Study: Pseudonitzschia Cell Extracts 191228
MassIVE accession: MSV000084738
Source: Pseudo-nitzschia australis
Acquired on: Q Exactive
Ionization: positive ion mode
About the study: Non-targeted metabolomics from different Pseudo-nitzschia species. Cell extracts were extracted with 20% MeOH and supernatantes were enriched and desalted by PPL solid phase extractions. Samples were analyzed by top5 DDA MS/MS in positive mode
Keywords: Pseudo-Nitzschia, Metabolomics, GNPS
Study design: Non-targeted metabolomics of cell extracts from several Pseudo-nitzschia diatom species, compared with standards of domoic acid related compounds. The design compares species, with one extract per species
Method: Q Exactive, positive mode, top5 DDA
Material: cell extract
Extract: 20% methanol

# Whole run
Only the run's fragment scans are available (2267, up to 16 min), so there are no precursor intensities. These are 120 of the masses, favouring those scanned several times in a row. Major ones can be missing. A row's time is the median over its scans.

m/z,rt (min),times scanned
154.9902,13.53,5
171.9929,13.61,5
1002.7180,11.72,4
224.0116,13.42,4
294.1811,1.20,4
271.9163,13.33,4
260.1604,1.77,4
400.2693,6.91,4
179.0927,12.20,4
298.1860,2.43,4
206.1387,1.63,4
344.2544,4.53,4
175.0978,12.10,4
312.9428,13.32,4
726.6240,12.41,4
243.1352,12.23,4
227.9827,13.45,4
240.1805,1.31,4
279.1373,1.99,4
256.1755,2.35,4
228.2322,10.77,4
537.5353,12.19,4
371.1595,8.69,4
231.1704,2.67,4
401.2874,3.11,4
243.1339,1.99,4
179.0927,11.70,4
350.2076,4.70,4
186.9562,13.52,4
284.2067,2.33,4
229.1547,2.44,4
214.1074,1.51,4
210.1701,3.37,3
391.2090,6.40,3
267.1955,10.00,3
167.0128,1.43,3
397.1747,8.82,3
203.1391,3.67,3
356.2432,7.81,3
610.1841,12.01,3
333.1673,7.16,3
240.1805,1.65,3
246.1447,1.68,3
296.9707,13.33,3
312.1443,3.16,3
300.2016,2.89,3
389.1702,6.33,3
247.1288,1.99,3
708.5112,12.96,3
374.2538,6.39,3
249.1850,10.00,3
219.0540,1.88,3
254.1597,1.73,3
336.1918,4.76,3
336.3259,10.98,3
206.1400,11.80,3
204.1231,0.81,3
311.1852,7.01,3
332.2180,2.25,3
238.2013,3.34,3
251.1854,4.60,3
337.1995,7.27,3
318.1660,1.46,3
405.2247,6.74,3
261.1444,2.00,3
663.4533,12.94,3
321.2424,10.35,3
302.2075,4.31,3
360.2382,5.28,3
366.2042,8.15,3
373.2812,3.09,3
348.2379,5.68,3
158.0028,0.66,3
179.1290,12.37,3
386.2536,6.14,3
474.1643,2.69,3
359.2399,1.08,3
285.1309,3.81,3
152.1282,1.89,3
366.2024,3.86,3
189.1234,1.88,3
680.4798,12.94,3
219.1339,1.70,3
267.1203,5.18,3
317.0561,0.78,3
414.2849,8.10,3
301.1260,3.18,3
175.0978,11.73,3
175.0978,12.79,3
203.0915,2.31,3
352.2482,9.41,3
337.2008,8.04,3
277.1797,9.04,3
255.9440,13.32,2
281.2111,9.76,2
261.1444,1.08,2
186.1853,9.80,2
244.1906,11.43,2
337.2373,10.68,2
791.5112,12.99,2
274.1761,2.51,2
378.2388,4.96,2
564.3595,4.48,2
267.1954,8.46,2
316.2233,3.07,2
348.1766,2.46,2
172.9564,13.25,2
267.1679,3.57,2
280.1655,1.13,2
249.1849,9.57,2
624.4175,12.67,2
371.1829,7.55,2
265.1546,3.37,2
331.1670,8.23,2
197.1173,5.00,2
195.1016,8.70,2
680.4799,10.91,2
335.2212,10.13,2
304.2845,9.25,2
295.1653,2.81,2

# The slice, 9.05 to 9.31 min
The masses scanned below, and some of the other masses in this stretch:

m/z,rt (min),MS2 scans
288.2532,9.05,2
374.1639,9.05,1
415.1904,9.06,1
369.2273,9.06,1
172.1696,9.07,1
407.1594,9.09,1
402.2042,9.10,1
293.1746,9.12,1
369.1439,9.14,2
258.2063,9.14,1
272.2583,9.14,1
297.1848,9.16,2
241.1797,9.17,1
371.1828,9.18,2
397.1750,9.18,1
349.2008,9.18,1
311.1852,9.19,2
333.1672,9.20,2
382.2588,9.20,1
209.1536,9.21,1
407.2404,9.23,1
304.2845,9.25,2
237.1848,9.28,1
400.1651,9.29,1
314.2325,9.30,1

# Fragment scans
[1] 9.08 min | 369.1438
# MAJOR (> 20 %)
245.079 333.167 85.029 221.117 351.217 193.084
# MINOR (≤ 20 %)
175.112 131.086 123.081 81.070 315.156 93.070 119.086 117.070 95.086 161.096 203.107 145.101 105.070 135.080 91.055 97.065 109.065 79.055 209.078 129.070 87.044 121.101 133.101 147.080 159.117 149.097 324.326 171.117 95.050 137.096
Mass differences fit HCl to 333.167. By mass alone: 161.096 C11H13O+, 145.101 C11H13+, 135.080 C9H11O+, 133.101 C10H13+, 131.086 C10H11+, 129.070 C10H9+, 123.081 C8H11O+, 121.101 C9H13+, 119.086 C9H11+, 117.070 C9H9+, 109.065 C7H9O+, 105.070 C8H9+, 97.065 C6H9O+, 95.086 C7H11+, 93.070 C7H9+, 91.055 C7H7+, 87.044 C4H7O2+, 85.029 C4H5O2+, 81.070 C6H9+, 79.055 C6H7+.

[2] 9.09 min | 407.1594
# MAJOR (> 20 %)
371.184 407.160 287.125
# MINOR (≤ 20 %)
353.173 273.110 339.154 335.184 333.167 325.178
Ion C20H29ClNaO5+, likely [M+Na]+ of C20H29ClO5; structure open.
Assigned peaks: 407.160 = precursor; 371.184 = C20H28NaO5+ loss of HCl; 335.184 = C17H28NaO5+ loss of C3HCl; 333.167 = C17H26NaO5+ loss of C3H3Cl; 287.125 = C15H20NaO4+; 273.110 = C14H18NaO4+

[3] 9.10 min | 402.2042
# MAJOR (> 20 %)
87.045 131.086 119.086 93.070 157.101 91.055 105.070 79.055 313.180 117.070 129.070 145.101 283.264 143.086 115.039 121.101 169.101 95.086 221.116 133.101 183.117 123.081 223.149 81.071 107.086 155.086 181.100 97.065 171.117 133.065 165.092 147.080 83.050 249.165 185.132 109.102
Elutes with scan 2, and together they fit one molecule, C20H29ClO5, as [M+Na]+ there and [M+NH4]+ here. That would make the ion C20H33ClNO5+.
Assigned peaks: 313.180 = C17H28ClNO2+•; 249.165 = C19H21+; 223.149 = C17H19+; 185.132 = C14H17+; 183.117 = C14H15+; 171.117 = C13H15+; 169.101 = C13H13+; 165.092 = C10H13O2+; 157.101 = C12H13+; 155.086 = C12H11+; 147.080 = C10H11O+; 145.101 = C11H13+; 143.086 = C11H11+; 133.101 = C10H13+; 133.065 = C9H9O+; 131.086 = C10H11+; 129.070 = C10H9+; 123.081 = C8H11O+; 121.101 = C9H13+; 119.086 = C9H11+; 117.070 = C9H9+; 115.039 = C5H7O3+; 109.102 = C8H13+; 107.086 = C8H11+; 105.070 = C8H9+; 97.065 = C6H9O+; 95.086 = C7H11+; 93.070 = C7H9+; 91.055 = C7H7+; 87.045 = C4H7O2+; 83.050 = C5H7O+; 81.071 = C6H9+; 79.055 = C6H7+

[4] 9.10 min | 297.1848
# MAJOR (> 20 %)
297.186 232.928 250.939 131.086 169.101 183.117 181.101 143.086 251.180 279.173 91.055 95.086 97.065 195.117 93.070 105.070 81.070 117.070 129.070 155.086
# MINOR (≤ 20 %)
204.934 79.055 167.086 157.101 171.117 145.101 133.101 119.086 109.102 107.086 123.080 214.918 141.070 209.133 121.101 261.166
Best ion formula, uncertain: C20H25O2+.
Assigned peaks: 297.186 = precursor; 251.180 = C19H23+ loss of CH2O2; 209.133 = C16H17+ loss of C4H8O2; 195.117 = C15H15+; 183.117 = C14H15+; 181.101 = C14H13+; 171.117 = C13H15+; 169.101 = C13H13+; 167.086 = C13H11+; 157.101 = C12H13+; 155.086 = C12H11+; 145.101 = C11H13+; 143.086 = C11H11+; 141.070 = C11H9+; 133.101 = C10H13+; 131.086 = C10H11+; 129.070 = C10H9+; 123.080 = C8H11O+; 121.101 = C9H13+; 119.086 = C9H11+; 117.070 = C9H9+; 109.102 = C8H13+; 107.086 = C8H11+; 105.070 = C8H9+; 97.065 = C6H9O+; 95.086 = C7H11+; 93.070 = C7H9+; 91.055 = C7H7+; 81.070 = C6H9+; 79.055 = C6H7+

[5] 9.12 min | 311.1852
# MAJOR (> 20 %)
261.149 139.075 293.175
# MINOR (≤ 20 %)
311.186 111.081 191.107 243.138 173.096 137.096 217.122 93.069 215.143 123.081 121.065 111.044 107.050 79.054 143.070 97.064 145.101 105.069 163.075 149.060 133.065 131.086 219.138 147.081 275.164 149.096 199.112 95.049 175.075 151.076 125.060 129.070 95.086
Composition C17H27O5+; not identified further.
Assigned peaks: 311.186 = precursor; 293.175 = C17H25O4+ loss of H2O; 261.149 = C16H21O3+; 243.138 = C16H19O2+; 217.122 = C14H17O2+; 215.143 = C15H19O+; 191.107 = C12H15O2+; 163.075 = C10H11O2+; 149.060 = C9H9O2+; 145.101 = C11H13+; 143.070 = C7H11O3+; 139.075 = C8H11O2+; 137.096 = C9H13O+; 133.065 = C9H9O+; 123.081 = C8H11O+; 121.065 = C8H9O+; 111.081 = C7H11O+; 111.044 = C6H7O2+; 107.050 = C7H7O+; 105.069 = C8H9+; 97.064 = C6H9O+; 93.069 = C7H9+; 79.054 = C6H7+

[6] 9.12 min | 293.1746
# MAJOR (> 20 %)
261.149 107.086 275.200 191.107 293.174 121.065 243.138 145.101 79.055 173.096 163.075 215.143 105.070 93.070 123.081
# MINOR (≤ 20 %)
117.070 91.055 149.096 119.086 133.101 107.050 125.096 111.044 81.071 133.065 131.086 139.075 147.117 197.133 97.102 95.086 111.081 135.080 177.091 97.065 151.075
Composition C17H25O4+; not identified further.
Assigned peaks: 293.174 = precursor; 261.149 = C16H21O3+ loss of CH4O; 243.138 = C16H19O2+; 215.143 = C15H19O+ loss of C2H6O3; 197.133 = C15H17+; 191.107 = C12H15O2+; 177.091 = C11H13O2+; 173.096 = C12H13O+; 163.075 = C10H11O2+; 151.075 = C9H11O2+; 149.096 = C10H13O+; 147.117 = C11H15+; 145.101 = C11H13+; 139.075 = C8H11O2+; 135.080 = C9H11O+; 133.101 = C10H13+; 133.065 = C9H9O+; 131.086 = C10H11+; 125.096 = C8H13O+; 123.081 = C8H11O+; 121.065 = C8H9O+; 119.086 = C9H11+; 117.070 = C9H9+; 111.081 = C7H11O+; 111.044 = C6H7O2+; 107.086 = C8H11+; 107.050 = C7H7O+; 105.070 = C8H9+; 97.102 = C7H13+; 97.065 = C6H9O+; 95.086 = C7H11+; 93.070 = C7H9+; 91.055 = C7H7+; 81.071 = C6H9+; 79.055 = C6H7+

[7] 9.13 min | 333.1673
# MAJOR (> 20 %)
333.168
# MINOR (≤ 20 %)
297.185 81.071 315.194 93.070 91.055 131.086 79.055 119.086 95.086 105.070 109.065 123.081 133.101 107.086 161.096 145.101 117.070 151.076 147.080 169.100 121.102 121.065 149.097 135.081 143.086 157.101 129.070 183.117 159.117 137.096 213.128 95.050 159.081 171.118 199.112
Best ion formula, uncertain: C17H26NaO5+. This scan alone may not settle the call.
Assigned peaks: 333.168 = precursor; 213.128 = C15H17O+; 199.112 = C14H15O+; 183.117 = C14H15+; 171.118 = C13H15+; 161.096 = C11H13O+; 159.117 = C12H15+; 159.081 = C11H11O+; 157.101 = C12H13+; 151.076 = C9H11O2+; 149.097 = C10H13O+; 147.080 = C10H11O+; 145.101 = C11H13+; 143.086 = C11H11+; 137.096 = C9H13O+; 135.081 = C9H11O+; 133.101 = C10H13+; 131.086 = C10H11+; 129.070 = C10H9+; 123.081 = C8H11O+; 121.102 = C9H13+; 121.065 = C8H9O+; 119.086 = C9H11+; 117.070 = C9H9+; 109.065 = C7H9O+; 107.086 = C8H11+; 105.070 = C8H9+; 95.086 = C7H11+; 95.050 = C6H7O+; 93.070 = C7H9+; 91.055 = C7H7+; 81.071 = C6H9+; 79.055 = C6H7+

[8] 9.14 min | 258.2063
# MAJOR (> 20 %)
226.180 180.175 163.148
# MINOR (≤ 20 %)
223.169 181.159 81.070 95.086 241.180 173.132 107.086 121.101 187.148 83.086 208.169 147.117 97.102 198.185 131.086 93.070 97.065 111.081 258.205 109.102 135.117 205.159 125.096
Composition C14H28NO3+; not identified further. Class: Fatty Acyls.
Assigned peaks: 258.205 = precursor; 241.180 = C14H25O3+ loss of NH3; 226.180 = C13H24NO2+ loss of CH4O; 223.169 = C14H23O2+ loss of H2O + NH3; 208.169 = C13H22NO+; 198.185 = C12H24NO+ loss of C2H4O2; 187.148 = C14H19+; 181.159 = C12H21O+ loss of C2H7NO2; 180.175 = C12H22N+ loss of C2H6O3; 173.132 = C13H17+; 163.148 = C12H19+; 147.117 = C11H15+; 121.101 = C9H13+; 107.086 = C8H11+; 97.102 = C7H13+; 95.086 = C7H11+; 83.086 = C6H11+; 81.070 = C6H9+

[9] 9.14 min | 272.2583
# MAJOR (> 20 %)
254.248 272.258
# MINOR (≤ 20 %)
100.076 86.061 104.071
Ion C16H34NO2+, likely [M+H]+ of C16H33NO2; structure open.
Chance of each structure for C16H33NO2 [M+H]+: CCCCCCCCCCCCN1CCOC(O)C1 (in silico) 11%; other 89%
Assigned peaks: 272.258 = precursor; 254.248 = C16H32NO+ loss of H2O; 100.076 = C5H10NO+; 86.061 = C4H8NO+

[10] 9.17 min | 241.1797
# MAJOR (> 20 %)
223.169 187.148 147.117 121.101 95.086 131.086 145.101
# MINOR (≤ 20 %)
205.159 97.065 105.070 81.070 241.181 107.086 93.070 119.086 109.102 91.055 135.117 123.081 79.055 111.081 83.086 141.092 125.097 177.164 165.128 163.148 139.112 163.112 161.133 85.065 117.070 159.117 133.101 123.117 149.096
Composition C14H25O3+; not identified further.
Assigned peaks: 241.181 = precursor; 223.169 = C14H23O2+ loss of H2O; 205.159 = C14H21O+ loss of 2 H2O; 187.148 = C14H19+ loss of 3 H2O; 177.164 = C13H21+ loss of CH2O2 + H2O; 165.128 = C11H17O+ loss of C3H8O2; 163.148 = C12H19+ loss of C2H6O3; 163.112 = C11H15O+; 161.133 = C12H17+; 147.117 = C11H15+; 145.101 = C11H13+; 141.092 = C8H13O2+; 139.112 = C9H15O+; 135.117 = C10H15+; 131.086 = C10H11+; 125.097 = C8H13O+; 123.081 = C8H11O+; 121.101 = C9H13+; 119.086 = C9H11+; 111.081 = C7H11O+; 109.102 = C8H13+; 107.086 = C8H11+; 105.070 = C8H9+; 97.065 = C6H9O+; 95.086 = C7H11+; 93.070 = C7H9+; 91.055 = C7H7+; 83.086 = C6H11+; 81.070 = C6H9+; 79.055 = C6H7+

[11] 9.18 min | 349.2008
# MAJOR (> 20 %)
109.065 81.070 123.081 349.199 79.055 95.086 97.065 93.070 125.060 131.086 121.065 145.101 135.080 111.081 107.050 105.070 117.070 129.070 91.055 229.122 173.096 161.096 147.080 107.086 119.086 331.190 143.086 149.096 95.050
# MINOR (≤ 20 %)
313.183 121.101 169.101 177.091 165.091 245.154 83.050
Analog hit: Corticosterone | CC12CCC(=O)C=C1CCC1C2C(O)CC2(C)C(C(=O)CO)CCC12 | [M+H]+ | delta +1.9793 | +O -CH2. Likely C20H28O5, observed as [M+H]+. The formula is firmer than the structure.
Assigned peaks: 349.199 = precursor; 177.091 = C11H13O2+; 173.096 = C12H13O+; 169.101 = C13H13+; 165.091 = C10H13O2+; 161.096 = C11H13O+; 149.096 = C10H13O+; 147.080 = C10H11O+; 145.101 = C11H13+; 143.086 = C11H11+; 135.080 = C9H11O+; 131.086 = C10H11+; 129.070 = C10H9+; 125.060 = C7H9O2+; 123.081 = C8H11O+; 121.101 = C9H13+; 121.065 = C8H9O+; 119.086 = C9H11+; 117.070 = C9H9+; 109.065 = C7H9O+; 107.086 = C8H11+; 107.050 = C7H7O+; 105.070 = C8H9+; 97.065 = C6H9O+; 95.086 = C7H11+; 95.050 = C6H7O+; 93.070 = C7H9+; 91.055 = C7H7+; 83.050 = C5H7O+; 81.070 = C6H9+; 79.055 = C6H7+

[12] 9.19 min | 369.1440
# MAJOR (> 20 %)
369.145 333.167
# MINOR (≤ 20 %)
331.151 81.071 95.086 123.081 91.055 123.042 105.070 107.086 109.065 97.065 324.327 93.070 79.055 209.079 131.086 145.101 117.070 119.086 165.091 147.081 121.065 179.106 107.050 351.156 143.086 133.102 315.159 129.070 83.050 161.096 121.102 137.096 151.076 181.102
Mass differences fit HCl to 333.167. By mass alone: 151.076 C9H11O2+, 145.101 C11H13+, 143.086 C11H11+, 137.096 C9H13O+, 133.102 C10H13+, 131.086 C10H11+, 129.070 C10H9+, 123.081 C8H11O+, 121.102 C9H13+, 121.065 C8H9O+, 119.086 C9H11+, 117.070 C9H9+, 109.065 C7H9O+, 107.086 C8H11+, 107.050 C7H7O+, 105.070 C8H9+, 97.065 C6H9O+, 95.086 C7H11+, 93.070 C7H9+, 91.055 C7H7+, 79.055 C6H7+. Commonly read as 91.055 (benzyl or tropylium), though other structures fit.

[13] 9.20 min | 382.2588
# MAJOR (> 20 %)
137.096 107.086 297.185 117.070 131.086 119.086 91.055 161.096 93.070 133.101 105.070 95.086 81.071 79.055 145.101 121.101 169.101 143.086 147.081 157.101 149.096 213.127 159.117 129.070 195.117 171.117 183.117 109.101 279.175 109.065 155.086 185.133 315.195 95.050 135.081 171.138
Tentatively the lipid FA 20:5;O3 methyl ester (C21H32O5, [M+NH4]+).
Assigned peaks: 315.195 = C20H27O3+; 297.185 = C20H25O2+; 279.175 = C20H23O+; 195.117 = C15H15+; 185.133 = C14H17+; 183.117 = C14H15+; 171.138 = C10H19O2+; 171.117 = C13H15+; 169.101 = C13H13+; 161.096 = C11H13O+; 159.117 = C12H15+; 157.101 = C12H13+; 155.086 = C12H11+; 149.096 = C10H13O+; 147.081 = C10H11O+; 145.101 = C11H13+; 143.086 = C11H11+; 137.096 = C9H13O+; 135.081 = C9H11O+; 133.101 = C10H13+; 131.086 = C10H11+; 129.070 = C10H9+; 121.101 = C9H13+; 119.086 = C9H11+; 117.070 = C9H9+; 109.101 = C8H13+; 109.065 = C7H9O+; 107.086 = C8H11+; 105.070 = C8H9+; 95.086 = C7H11+; 95.050 = C6H7O+; 93.070 = C7H9+; 91.055 = C7H7+; 81.071 = C6H9+; 79.055 = C6H7+

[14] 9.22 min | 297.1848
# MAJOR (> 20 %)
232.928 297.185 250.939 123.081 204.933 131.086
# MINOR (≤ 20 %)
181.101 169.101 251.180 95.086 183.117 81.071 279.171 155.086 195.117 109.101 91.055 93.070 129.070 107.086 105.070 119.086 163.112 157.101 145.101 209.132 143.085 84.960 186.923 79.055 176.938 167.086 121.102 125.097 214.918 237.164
Best ion formula, uncertain: C20H25O2+.
Assigned peaks: 297.185 = precursor; 251.180 = C19H23+ loss of CH2O2; 237.164 = C18H21+ loss of C2H4O2; 209.132 = C16H17+ loss of C4H8O2; 195.117 = C15H15+; 183.117 = C14H15+; 181.101 = C14H13+; 169.101 = C13H13+; 167.086 = C13H11+; 163.112 = C11H15O+; 157.101 = C12H13+; 155.086 = C12H11+; 145.101 = C11H13+; 143.085 = C11H11+; 131.086 = C10H11+; 129.070 = C10H9+; 125.097 = C8H13O+; 123.081 = C8H11O+; 121.102 = C9H13+; 119.086 = C9H11+; 109.101 = C8H13+; 107.086 = C8H11+; 105.070 = C8H9+; 95.086 = C7H11+; 93.070 = C7H9+; 91.055 = C7H7+; 81.071 = C6H9+; 79.055 = C6H7+

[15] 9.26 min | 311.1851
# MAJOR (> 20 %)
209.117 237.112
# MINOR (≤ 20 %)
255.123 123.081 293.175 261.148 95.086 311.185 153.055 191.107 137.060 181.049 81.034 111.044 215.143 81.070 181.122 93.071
Best ion formula, uncertain: C17H27O5+.
Assigned peaks: 311.185 = precursor; 293.175 = C17H25O4+ loss of H2O; 261.148 = C16H21O3+; 255.123 = C13H19O5+ loss of C4H8; 237.112 = C13H17O4+ loss of C4H10O; 209.117 = C12H17O3+; 191.107 = C12H15O2+; 181.049 = C9H9O4+; 153.055 = C8H9O3+; 137.060 = C8H9O2+; 123.081 = C8H11O+; 111.044 = C6H7O2+; 95.086 = C7H11+; 81.034 = C5H5O+

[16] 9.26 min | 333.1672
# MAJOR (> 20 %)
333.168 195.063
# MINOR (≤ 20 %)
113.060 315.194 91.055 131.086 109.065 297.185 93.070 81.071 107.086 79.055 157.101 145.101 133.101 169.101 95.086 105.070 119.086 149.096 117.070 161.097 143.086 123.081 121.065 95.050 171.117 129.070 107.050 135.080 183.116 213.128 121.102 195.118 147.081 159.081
Best ion formula, uncertain: C17H26NaO5+.
Assigned peaks: 333.168 = precursor; 213.128 = C15H17O+; 195.118 = C15H15+; 195.063 = C8H12NaO4+; 171.117 = C13H15+; 169.101 = C13H13+; 161.097 = C11H13O+; 159.081 = C11H11O+; 157.101 = C12H13+; 149.096 = C10H13O+; 147.081 = C10H11O+; 145.101 = C11H13+; 143.086 = C11H11+; 135.080 = C9H11O+; 133.101 = C10H13+; 131.086 = C10H11+; 129.070 = C10H9+; 123.081 = C8H11O+; 121.102 = C9H13+; 121.065 = C8H9O+; 119.086 = C9H11+; 117.070 = C9H9+; 113.060 = C6H9O2+; 109.065 = C7H9O+; 107.086 = C8H11+; 107.050 = C7H7O+; 105.070 = C8H9+; 95.086 = C7H11+; 95.050 = C6H7O+; 93.070 = C7H9+; 91.055 = C7H7+; 81.071 = C6H9+; 79.055 = C6H7+

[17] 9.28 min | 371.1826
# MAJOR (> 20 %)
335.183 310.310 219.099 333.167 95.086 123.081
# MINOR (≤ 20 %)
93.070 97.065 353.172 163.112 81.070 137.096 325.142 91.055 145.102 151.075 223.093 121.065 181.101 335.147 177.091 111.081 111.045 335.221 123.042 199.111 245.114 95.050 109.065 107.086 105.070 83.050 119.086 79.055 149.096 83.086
Mass differences fit H2O to 353.172, C2H6O to 325.142. By mass alone: 163.112 C11H15O+, 149.096 C10H13O+, 145.102 C11H13+, 137.096 C9H13O+, 123.081 C8H11O+, 121.065 C8H9O+, 119.086 C9H11+, 111.081 C7H11O+, 111.045 C6H7O2+, 109.065 C7H9O+, 107.086 C8H11+, 105.070 C8H9+, 97.065 C6H9O+, 95.086 C7H11+, 95.050 C6H7O+, 93.070 C7H9+, 91.055 C7H7+, 83.086 C6H11+, 83.050 C5H7O+, 81.070 C6H9+.

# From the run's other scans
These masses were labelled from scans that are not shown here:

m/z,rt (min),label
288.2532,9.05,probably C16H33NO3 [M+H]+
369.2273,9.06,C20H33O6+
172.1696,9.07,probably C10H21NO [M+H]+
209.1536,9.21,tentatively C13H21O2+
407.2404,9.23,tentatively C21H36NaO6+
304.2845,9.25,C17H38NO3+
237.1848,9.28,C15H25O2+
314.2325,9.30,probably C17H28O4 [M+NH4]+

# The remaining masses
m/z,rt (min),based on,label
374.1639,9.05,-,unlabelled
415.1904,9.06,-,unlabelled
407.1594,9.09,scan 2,probably C20H29ClO5 [M+Na]+
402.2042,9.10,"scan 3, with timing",probably [M+NH4]+ of the molecule that gives 407.1594 (C20H29ClO5)
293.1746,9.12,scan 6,C17H25O4+
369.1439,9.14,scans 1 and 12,unlabelled
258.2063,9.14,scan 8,C14H28NO3+
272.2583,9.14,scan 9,probably C16H33NO2 [M+H]+
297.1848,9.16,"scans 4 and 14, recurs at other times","tentatively C20H25O2+ (perhaps background, or a peak's tail)"
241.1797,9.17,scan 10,C14H25O3+
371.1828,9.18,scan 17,unlabelled
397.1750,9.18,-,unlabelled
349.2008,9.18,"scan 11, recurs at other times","probably C20H28O5 [M+H]+ (perhaps background, or a peak's tail)"
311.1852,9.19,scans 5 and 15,C17H27O5+
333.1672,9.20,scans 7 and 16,tentatively C17H26NaO5+
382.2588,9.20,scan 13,"tentatively FA 20:5;O3 methyl ester, C21H32O5 [M+NH4]+"
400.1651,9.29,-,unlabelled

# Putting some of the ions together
- At 9.09 min, 2 masses probably come from one molecule, C20H29ClO5: 407.1594 [M+Na]+ and 402.2042 [M+NH4]+.